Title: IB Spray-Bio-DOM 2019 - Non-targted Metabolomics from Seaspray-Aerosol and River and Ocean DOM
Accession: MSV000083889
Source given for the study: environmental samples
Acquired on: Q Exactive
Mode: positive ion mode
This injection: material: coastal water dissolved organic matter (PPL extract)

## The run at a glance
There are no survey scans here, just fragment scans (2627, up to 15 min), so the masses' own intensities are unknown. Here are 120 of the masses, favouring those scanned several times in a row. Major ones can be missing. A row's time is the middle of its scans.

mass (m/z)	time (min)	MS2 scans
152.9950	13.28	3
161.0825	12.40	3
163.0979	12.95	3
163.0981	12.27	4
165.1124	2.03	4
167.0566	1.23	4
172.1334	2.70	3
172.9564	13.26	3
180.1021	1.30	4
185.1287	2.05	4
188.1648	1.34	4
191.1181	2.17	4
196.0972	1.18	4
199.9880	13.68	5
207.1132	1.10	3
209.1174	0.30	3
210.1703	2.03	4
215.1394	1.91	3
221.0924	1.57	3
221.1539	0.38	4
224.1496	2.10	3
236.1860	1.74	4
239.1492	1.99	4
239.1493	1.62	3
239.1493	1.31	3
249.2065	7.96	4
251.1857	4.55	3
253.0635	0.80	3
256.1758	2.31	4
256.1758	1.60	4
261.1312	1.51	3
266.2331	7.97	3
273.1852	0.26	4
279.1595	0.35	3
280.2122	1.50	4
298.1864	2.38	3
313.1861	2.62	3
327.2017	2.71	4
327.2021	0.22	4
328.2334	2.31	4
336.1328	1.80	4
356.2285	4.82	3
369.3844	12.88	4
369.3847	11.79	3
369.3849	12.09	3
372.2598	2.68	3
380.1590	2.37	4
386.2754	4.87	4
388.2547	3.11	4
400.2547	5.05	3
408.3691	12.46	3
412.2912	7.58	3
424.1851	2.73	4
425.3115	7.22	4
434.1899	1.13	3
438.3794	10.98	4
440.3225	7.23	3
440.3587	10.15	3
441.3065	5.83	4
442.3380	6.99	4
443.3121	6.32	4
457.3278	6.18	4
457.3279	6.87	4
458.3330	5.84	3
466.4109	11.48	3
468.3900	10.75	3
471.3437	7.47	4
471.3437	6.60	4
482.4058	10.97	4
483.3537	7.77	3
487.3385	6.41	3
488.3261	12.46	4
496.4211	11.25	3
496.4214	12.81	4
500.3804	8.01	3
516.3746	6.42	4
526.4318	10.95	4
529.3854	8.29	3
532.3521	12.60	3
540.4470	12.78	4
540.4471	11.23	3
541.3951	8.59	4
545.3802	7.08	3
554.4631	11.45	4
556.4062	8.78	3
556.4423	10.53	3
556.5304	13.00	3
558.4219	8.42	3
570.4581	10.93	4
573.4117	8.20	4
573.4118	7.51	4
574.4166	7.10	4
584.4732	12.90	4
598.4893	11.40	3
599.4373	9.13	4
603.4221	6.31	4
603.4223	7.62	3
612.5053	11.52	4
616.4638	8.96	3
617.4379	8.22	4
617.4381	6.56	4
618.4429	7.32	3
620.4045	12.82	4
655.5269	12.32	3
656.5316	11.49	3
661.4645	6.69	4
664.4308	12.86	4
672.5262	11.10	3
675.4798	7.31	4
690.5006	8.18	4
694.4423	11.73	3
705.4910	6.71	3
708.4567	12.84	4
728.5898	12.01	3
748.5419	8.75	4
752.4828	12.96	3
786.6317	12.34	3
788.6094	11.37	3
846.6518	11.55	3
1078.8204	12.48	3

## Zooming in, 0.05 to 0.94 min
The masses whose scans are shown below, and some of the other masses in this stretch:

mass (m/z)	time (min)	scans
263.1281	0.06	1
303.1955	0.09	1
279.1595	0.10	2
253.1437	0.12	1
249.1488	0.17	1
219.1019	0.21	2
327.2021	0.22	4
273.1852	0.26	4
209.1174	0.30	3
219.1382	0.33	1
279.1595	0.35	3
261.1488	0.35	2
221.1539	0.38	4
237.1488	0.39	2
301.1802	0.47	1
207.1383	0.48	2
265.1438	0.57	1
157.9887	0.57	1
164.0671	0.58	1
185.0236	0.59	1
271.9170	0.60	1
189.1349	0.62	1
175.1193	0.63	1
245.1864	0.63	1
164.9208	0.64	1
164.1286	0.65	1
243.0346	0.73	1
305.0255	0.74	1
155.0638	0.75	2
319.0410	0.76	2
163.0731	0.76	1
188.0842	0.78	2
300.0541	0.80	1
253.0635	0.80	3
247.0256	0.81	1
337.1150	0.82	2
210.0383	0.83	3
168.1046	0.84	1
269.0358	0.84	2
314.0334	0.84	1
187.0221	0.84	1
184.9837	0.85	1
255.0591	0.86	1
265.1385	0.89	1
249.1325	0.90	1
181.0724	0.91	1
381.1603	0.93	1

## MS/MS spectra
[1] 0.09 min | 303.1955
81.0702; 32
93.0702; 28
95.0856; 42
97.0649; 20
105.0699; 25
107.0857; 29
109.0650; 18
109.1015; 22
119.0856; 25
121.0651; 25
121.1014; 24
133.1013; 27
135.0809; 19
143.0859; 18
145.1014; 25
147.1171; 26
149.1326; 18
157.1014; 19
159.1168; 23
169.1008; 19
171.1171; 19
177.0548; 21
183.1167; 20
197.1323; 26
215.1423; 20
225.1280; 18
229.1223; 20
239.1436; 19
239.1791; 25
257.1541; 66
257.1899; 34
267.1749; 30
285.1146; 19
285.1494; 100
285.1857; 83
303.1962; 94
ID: The ion is C19H27O3+.
Peak assignments:
- 303.1962 = C19H27O3+ (precursor)
- 285.1857 = C19H25O2+
- 267.1749 = C19H23O+
- 257.1899 = C18H25O+
- 257.1541 = C17H21O2+
- 239.1791 = C18H23+
- 239.1436 = C17H19O+
- 229.1223 = C15H17O2+
- 225.1280 = C16H17O+
- 197.1323 = C15H17+
- 183.1167 = C14H15+
- 177.0548 = C10H9O3+
- 171.1171 = C13H15+
- 169.1008 = C13H13+
- 159.1168 = C12H15+
- 157.1014 = C12H13+
- 149.1326 = C11H17+
- 147.1171 = C11H15+
- 145.1014 = C11H13+
- 143.0859 = C11H11+
- 135.0809 = C9H11O+
- 121.1014 = C9H13+
- 121.0651 = C8H9O+
- 119.0856 = C9H11+
- 109.1015 = C8H13+
- 109.0650 = C7H9O+
- 107.0857 = C8H11+
- 105.0699 = C8H9+
- 97.0649 = C6H9O+
- 95.0856 = C7H11+
- 93.0702 = C7H9+
- 81.0702 = C6H9+

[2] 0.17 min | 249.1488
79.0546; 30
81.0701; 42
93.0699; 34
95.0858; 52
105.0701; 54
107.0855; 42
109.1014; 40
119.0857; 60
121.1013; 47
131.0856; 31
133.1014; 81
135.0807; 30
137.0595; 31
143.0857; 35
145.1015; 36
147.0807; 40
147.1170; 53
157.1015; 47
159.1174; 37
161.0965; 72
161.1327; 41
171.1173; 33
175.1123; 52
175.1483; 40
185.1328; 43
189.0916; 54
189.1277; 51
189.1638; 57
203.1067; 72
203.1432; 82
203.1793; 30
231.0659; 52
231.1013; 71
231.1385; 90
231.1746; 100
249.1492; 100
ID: C15H21O3+; most likely C15H20O3 as [M+H]+. No structure assigned. Likely class: Prenol lipids.
Peak assignments:
- 249.1492 = C15H21O3+ (precursor)
- 231.1385 = C15H19O2+
- 203.1432 = C14H19O+
- 203.1067 = C13H15O2+
- 189.1277 = C13H17O+
- 189.0916 = C12H13O2+
- 185.1328 = C14H17+
- 175.1483 = C13H19+
- 175.1123 = C12H15O+
- 171.1173 = C13H15+
- 161.1327 = C12H17+
- 161.0965 = C11H13O+
- 159.1174 = C12H15+
- 157.1015 = C12H13+
- 147.1170 = C11H15+
- 147.0807 = C10H11O+
- 145.1015 = C11H13+
- 143.0857 = C11H11+
- 137.0595 = C8H9O2+
- 135.0807 = C9H11O+
- 131.0856 = C10H11+
- 121.1013 = C9H13+
- 119.0857 = C9H11+
- 109.1014 = C8H13+
- 107.0855 = C8H11+
- 105.0701 = C8H9+
- 95.0858 = C7H11+
- 93.0699 = C7H9+
- 81.0701 = C6H9+
- 79.0546 = C6H7+

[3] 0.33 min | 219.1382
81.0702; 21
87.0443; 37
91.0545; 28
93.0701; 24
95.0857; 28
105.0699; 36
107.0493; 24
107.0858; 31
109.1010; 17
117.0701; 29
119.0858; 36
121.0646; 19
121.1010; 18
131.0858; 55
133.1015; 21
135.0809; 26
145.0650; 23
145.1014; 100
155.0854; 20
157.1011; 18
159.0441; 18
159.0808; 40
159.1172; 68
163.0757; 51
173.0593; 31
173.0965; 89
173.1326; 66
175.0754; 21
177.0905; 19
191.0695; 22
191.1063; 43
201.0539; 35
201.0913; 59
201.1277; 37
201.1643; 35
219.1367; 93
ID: Mass differences fit CH2O2 to 173.1326, C2H6O to 173.0965, C4H8 to 163.0757, C2H4O2 to 159.1172. Tentative formulas, best first: C14H19O2+ 0.89. If C14H19O2+: assigned product ions: 201.1277 C14H17O+, 191.1063 C12H15O2+, 177.0905 C11H13O2+, 175.0754 C11H11O2+, 173.1326 C13H17+, 173.0965 C12H13O+, 163.0757 C10H11O2+, 159.1172 C12H15+, 159.0808 C11H11O+, 157.1011 C12H13+, 155.0854 C12H11+, 145.1014 C11H13+, 145.0650 C10H9O+, 135.0809 C9H11O+, 131.0858 C10H11+, 121.1010 C9H13+, 121.0646 C8H9O+, 119.0858 C9H11+, 117.0701 C9H9+, 109.1010 C8H13+, 107.0858 C8H11+, 107.0493 C7H7O+, 105.0699 C8H9+, 95.0857 C7H11+, 93.0701 C7H9+, 91.0545 C7H7+, 87.0443 C4H7O2+, 81.0702 C6H9+.

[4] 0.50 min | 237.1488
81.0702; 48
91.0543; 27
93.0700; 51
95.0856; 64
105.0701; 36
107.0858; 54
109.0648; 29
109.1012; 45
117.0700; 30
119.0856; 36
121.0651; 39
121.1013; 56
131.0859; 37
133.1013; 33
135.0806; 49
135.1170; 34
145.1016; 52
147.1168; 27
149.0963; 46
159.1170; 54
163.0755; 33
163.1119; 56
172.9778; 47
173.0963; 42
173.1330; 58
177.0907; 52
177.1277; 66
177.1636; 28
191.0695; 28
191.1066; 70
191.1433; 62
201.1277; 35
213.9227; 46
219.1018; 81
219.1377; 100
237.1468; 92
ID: Mass differences fit H2O to 219.1377, CH2O2 to 191.1433, C2H6O to 191.1066, C2H4O2 to 177.1277. Low-mass fragments fit 173.1330 C13H17+, 163.1119 C11H15O+, 159.1170 C12H15+, 149.0963 C10H13O+, 147.1168 C11H15+, 145.1016 C11H13+, 135.1170 C10H15+, 135.0806 C9H11O+, 131.0859 C10H11+, 121.1013 C9H13+, 121.0651 C8H9O+, 119.0856 C9H11+, 117.0700 C9H9+, 109.1012 C8H13+, 109.0648 C7H9O+, 107.0858 C8H11+, 105.0701 C8H9+, 95.0856 C7H11+, 93.0700 C7H9+, 91.0543 C7H7+, 81.0702 C6H9+. Possible markers: 91.0543 (benzyl or tropylium).

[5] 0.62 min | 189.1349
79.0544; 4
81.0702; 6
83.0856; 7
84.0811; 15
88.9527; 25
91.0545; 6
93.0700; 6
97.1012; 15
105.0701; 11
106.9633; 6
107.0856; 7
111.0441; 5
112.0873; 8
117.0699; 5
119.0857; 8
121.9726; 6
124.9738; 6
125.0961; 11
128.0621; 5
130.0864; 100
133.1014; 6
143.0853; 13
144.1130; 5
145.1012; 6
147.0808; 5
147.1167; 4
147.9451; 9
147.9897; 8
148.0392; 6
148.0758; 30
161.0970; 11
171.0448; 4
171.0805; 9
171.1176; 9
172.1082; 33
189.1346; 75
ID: C7H17N4O2+; most likely C7H16N4O2 as [M+H]+. No structure assigned. Likely class: Carboxylic acids and derivatives.
Peak assignments:
- 189.1346 = C7H17N4O2+ (precursor)
- 172.1082 = C7H14N3O2+
- 144.1130 = C6H14N3O+
- 130.0864 = C6H12NO2+
- 112.0873 = C5H10N3+
- 84.0811 = C5H10N+
Possible structures for C7H16N4O2 [M+H]+ (probability):
- Homoarginine, N=C(N)NCCCCC(N)C(=O)O, p=0.11
- 5-(diaminomethylideneamino)-2-(methylamino)pentanoic acid, CNC(CCCN=C(N)N)C(=O)O, p=0.11
- something else, p=0.78

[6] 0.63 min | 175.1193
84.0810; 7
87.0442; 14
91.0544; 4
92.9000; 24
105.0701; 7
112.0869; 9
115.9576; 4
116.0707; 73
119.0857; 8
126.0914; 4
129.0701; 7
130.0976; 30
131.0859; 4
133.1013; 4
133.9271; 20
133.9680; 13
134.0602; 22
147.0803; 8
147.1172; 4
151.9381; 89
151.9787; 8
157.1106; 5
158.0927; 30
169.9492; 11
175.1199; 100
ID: C6H15N4O2+; most likely C6H14N4O2 as [M+H]+. No structure assigned.

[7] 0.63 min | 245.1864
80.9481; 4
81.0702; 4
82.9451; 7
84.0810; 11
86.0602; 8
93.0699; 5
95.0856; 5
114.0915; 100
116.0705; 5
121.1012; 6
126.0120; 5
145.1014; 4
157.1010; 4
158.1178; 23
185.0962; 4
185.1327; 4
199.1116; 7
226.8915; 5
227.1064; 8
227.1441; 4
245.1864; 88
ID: Best ion formula, uncertain: C12H25N2O3+.
Peak assignments:
- 245.1864 = C12H25N2O3+ (precursor)
- 158.1178 = C8H16NO2+
- 145.1014 = C11H13+
- 121.1012 = C9H13+
- 116.0705 = C5H10NO2+
- 114.0915 = C6H12NO+
- 95.0856 = C7H11+
- 93.0699 = C7H9+
- 86.0602 = C4H8NO+
- 84.0810 = C5H10N+
- 81.0702 = C6H9+

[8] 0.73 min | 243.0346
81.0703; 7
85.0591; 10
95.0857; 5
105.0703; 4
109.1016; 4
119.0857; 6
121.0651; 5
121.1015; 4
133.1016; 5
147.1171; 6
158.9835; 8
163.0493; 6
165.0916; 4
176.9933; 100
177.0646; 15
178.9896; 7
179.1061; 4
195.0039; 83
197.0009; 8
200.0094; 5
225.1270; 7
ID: Not annotated.

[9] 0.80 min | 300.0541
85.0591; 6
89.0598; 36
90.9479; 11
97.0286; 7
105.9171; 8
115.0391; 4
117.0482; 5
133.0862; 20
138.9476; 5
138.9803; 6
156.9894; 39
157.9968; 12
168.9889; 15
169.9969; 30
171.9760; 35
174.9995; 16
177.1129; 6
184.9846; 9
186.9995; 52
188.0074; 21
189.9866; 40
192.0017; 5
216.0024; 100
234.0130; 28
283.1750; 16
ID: Low-mass fragments fit 97.0286 C5H5O2+, 89.0598 C4H9O2+. Possible markers: 89.0598 (polyethylene glycol unit).

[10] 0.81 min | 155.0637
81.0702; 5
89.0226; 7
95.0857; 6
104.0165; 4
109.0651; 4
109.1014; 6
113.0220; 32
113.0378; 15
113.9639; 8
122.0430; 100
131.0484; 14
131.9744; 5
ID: Low-mass fragments fit 95.0857 C7H11+.

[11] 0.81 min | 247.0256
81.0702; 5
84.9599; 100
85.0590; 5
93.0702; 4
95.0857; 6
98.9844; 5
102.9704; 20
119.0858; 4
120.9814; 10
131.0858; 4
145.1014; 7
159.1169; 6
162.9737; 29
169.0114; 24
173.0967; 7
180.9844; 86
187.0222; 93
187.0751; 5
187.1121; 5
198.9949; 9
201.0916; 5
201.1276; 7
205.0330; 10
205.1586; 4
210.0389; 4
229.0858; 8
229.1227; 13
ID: Low-mass fragments fit 95.0857 C7H11+.

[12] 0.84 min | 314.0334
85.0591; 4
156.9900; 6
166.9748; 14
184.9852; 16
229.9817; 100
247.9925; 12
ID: Reads as inorganic or metal-containing ion.

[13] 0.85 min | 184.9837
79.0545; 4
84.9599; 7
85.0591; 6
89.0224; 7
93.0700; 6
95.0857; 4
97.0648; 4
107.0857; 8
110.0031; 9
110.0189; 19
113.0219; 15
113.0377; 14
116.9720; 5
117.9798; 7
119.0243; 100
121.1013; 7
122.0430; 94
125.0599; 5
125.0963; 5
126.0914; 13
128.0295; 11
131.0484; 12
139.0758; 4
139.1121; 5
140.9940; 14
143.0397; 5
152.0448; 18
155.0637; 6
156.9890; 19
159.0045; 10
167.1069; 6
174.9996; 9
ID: Mass differences fit CO to 156.9890, CO2 to 140.9940.

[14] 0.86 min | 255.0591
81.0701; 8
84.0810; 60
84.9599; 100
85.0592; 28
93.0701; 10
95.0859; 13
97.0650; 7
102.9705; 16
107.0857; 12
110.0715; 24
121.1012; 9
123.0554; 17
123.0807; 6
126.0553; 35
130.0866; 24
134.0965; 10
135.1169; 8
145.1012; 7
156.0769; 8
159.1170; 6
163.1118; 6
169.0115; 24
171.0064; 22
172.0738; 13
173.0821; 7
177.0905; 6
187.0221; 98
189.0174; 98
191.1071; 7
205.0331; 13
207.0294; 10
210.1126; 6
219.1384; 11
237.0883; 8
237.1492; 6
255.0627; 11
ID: Low-mass fragments fit 130.0866 C6H12NO2+, 126.0553 C6H8NO2+, 123.0554 C6H7N2O+.

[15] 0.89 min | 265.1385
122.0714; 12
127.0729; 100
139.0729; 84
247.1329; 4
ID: Tentatively Nc1nc(N)nc(NCNc2nc(N)nc(N)n2)n1 (C7H12N12, [M+H]+).
Possible structures for C7H12N12 [M+H]+ (probability):
- Nc1nc(N)nc(NCNc2nc(N)nc(N)n2)n1, p=0.69
- something else, p=0.31

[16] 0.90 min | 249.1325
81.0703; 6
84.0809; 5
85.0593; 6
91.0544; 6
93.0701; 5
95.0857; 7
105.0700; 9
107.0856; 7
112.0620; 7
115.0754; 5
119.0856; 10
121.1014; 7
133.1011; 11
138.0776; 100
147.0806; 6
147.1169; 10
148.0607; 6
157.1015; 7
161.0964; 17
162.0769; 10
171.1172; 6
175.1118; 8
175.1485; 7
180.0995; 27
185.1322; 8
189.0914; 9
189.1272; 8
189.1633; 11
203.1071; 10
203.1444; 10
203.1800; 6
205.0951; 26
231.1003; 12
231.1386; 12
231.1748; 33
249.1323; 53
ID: Low-mass fragments fit 171.1172 C13H15+, 157.1015 C12H13+, 147.1169 C11H15+, 121.1014 C9H13+, 119.0856 C9H11+, 107.0856 C8H11+, 105.0700 C8H9+, 95.0857 C7H11+, 93.0701 C7H9+, 91.0544 C7H7+, 84.0809 C5H10N+, 81.0703 C6H9+.

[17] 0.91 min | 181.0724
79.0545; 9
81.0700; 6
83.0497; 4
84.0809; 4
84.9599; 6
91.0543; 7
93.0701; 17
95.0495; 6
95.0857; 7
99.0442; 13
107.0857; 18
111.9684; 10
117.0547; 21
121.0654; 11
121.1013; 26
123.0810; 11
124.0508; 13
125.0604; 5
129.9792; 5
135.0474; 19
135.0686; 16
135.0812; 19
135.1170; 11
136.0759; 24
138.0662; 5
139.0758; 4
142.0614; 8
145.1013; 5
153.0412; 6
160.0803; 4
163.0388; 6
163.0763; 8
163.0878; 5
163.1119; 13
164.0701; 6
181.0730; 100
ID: Best ion formula, uncertain: C7H9N4O2+. A better scan would help confirm this.

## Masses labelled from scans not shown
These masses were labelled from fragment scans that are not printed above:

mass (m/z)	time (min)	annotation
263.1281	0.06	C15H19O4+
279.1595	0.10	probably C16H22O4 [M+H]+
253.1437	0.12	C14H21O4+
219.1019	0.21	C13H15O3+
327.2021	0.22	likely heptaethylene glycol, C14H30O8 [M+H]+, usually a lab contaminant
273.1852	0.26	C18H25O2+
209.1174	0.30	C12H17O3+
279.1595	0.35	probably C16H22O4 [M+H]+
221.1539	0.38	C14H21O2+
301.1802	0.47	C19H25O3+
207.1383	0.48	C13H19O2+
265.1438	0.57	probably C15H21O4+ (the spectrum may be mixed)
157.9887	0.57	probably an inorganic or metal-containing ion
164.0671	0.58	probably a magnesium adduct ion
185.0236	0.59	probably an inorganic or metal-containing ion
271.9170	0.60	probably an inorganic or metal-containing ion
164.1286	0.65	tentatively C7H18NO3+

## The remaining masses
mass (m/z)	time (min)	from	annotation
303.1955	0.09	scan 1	C19H27O3+
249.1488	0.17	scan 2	probably C15H20O3 [M+H]+
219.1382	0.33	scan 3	no label
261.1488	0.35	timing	probably [M+H-H2O]+ of the molecule that gives 279.1595 (C16H22O4)
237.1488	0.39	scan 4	no label
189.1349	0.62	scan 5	probably C7H16N4O2 [M+H]+
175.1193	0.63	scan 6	probably C6H14N4O2 [M+H]+
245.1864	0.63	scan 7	tentatively C12H25N2O3+
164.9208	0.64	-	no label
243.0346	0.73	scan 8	no label
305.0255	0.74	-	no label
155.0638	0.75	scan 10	no label
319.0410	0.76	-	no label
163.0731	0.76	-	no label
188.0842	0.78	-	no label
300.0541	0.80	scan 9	no label
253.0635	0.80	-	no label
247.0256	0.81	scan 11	no label
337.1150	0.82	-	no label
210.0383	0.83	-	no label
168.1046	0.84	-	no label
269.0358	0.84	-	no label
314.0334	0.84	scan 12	probably an inorganic or metal-containing ion
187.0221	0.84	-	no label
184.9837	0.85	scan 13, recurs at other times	no label (perhaps background, or a peak's tail)
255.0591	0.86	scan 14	no label
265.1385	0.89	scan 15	tentatively Nc1nc(N)nc(NCNc2nc(N)nc(N)n2)n1, C7H12N12 [M+H]+, usually a lab contaminant
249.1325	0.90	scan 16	no label
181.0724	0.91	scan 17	tentatively C7H9N4O2+
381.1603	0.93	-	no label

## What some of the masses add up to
- At 0.35 min, 2 masses probably come from one molecule, C16H22O4: 279.1595 [M+H]+ and 261.1488 [M+H-H2O]+.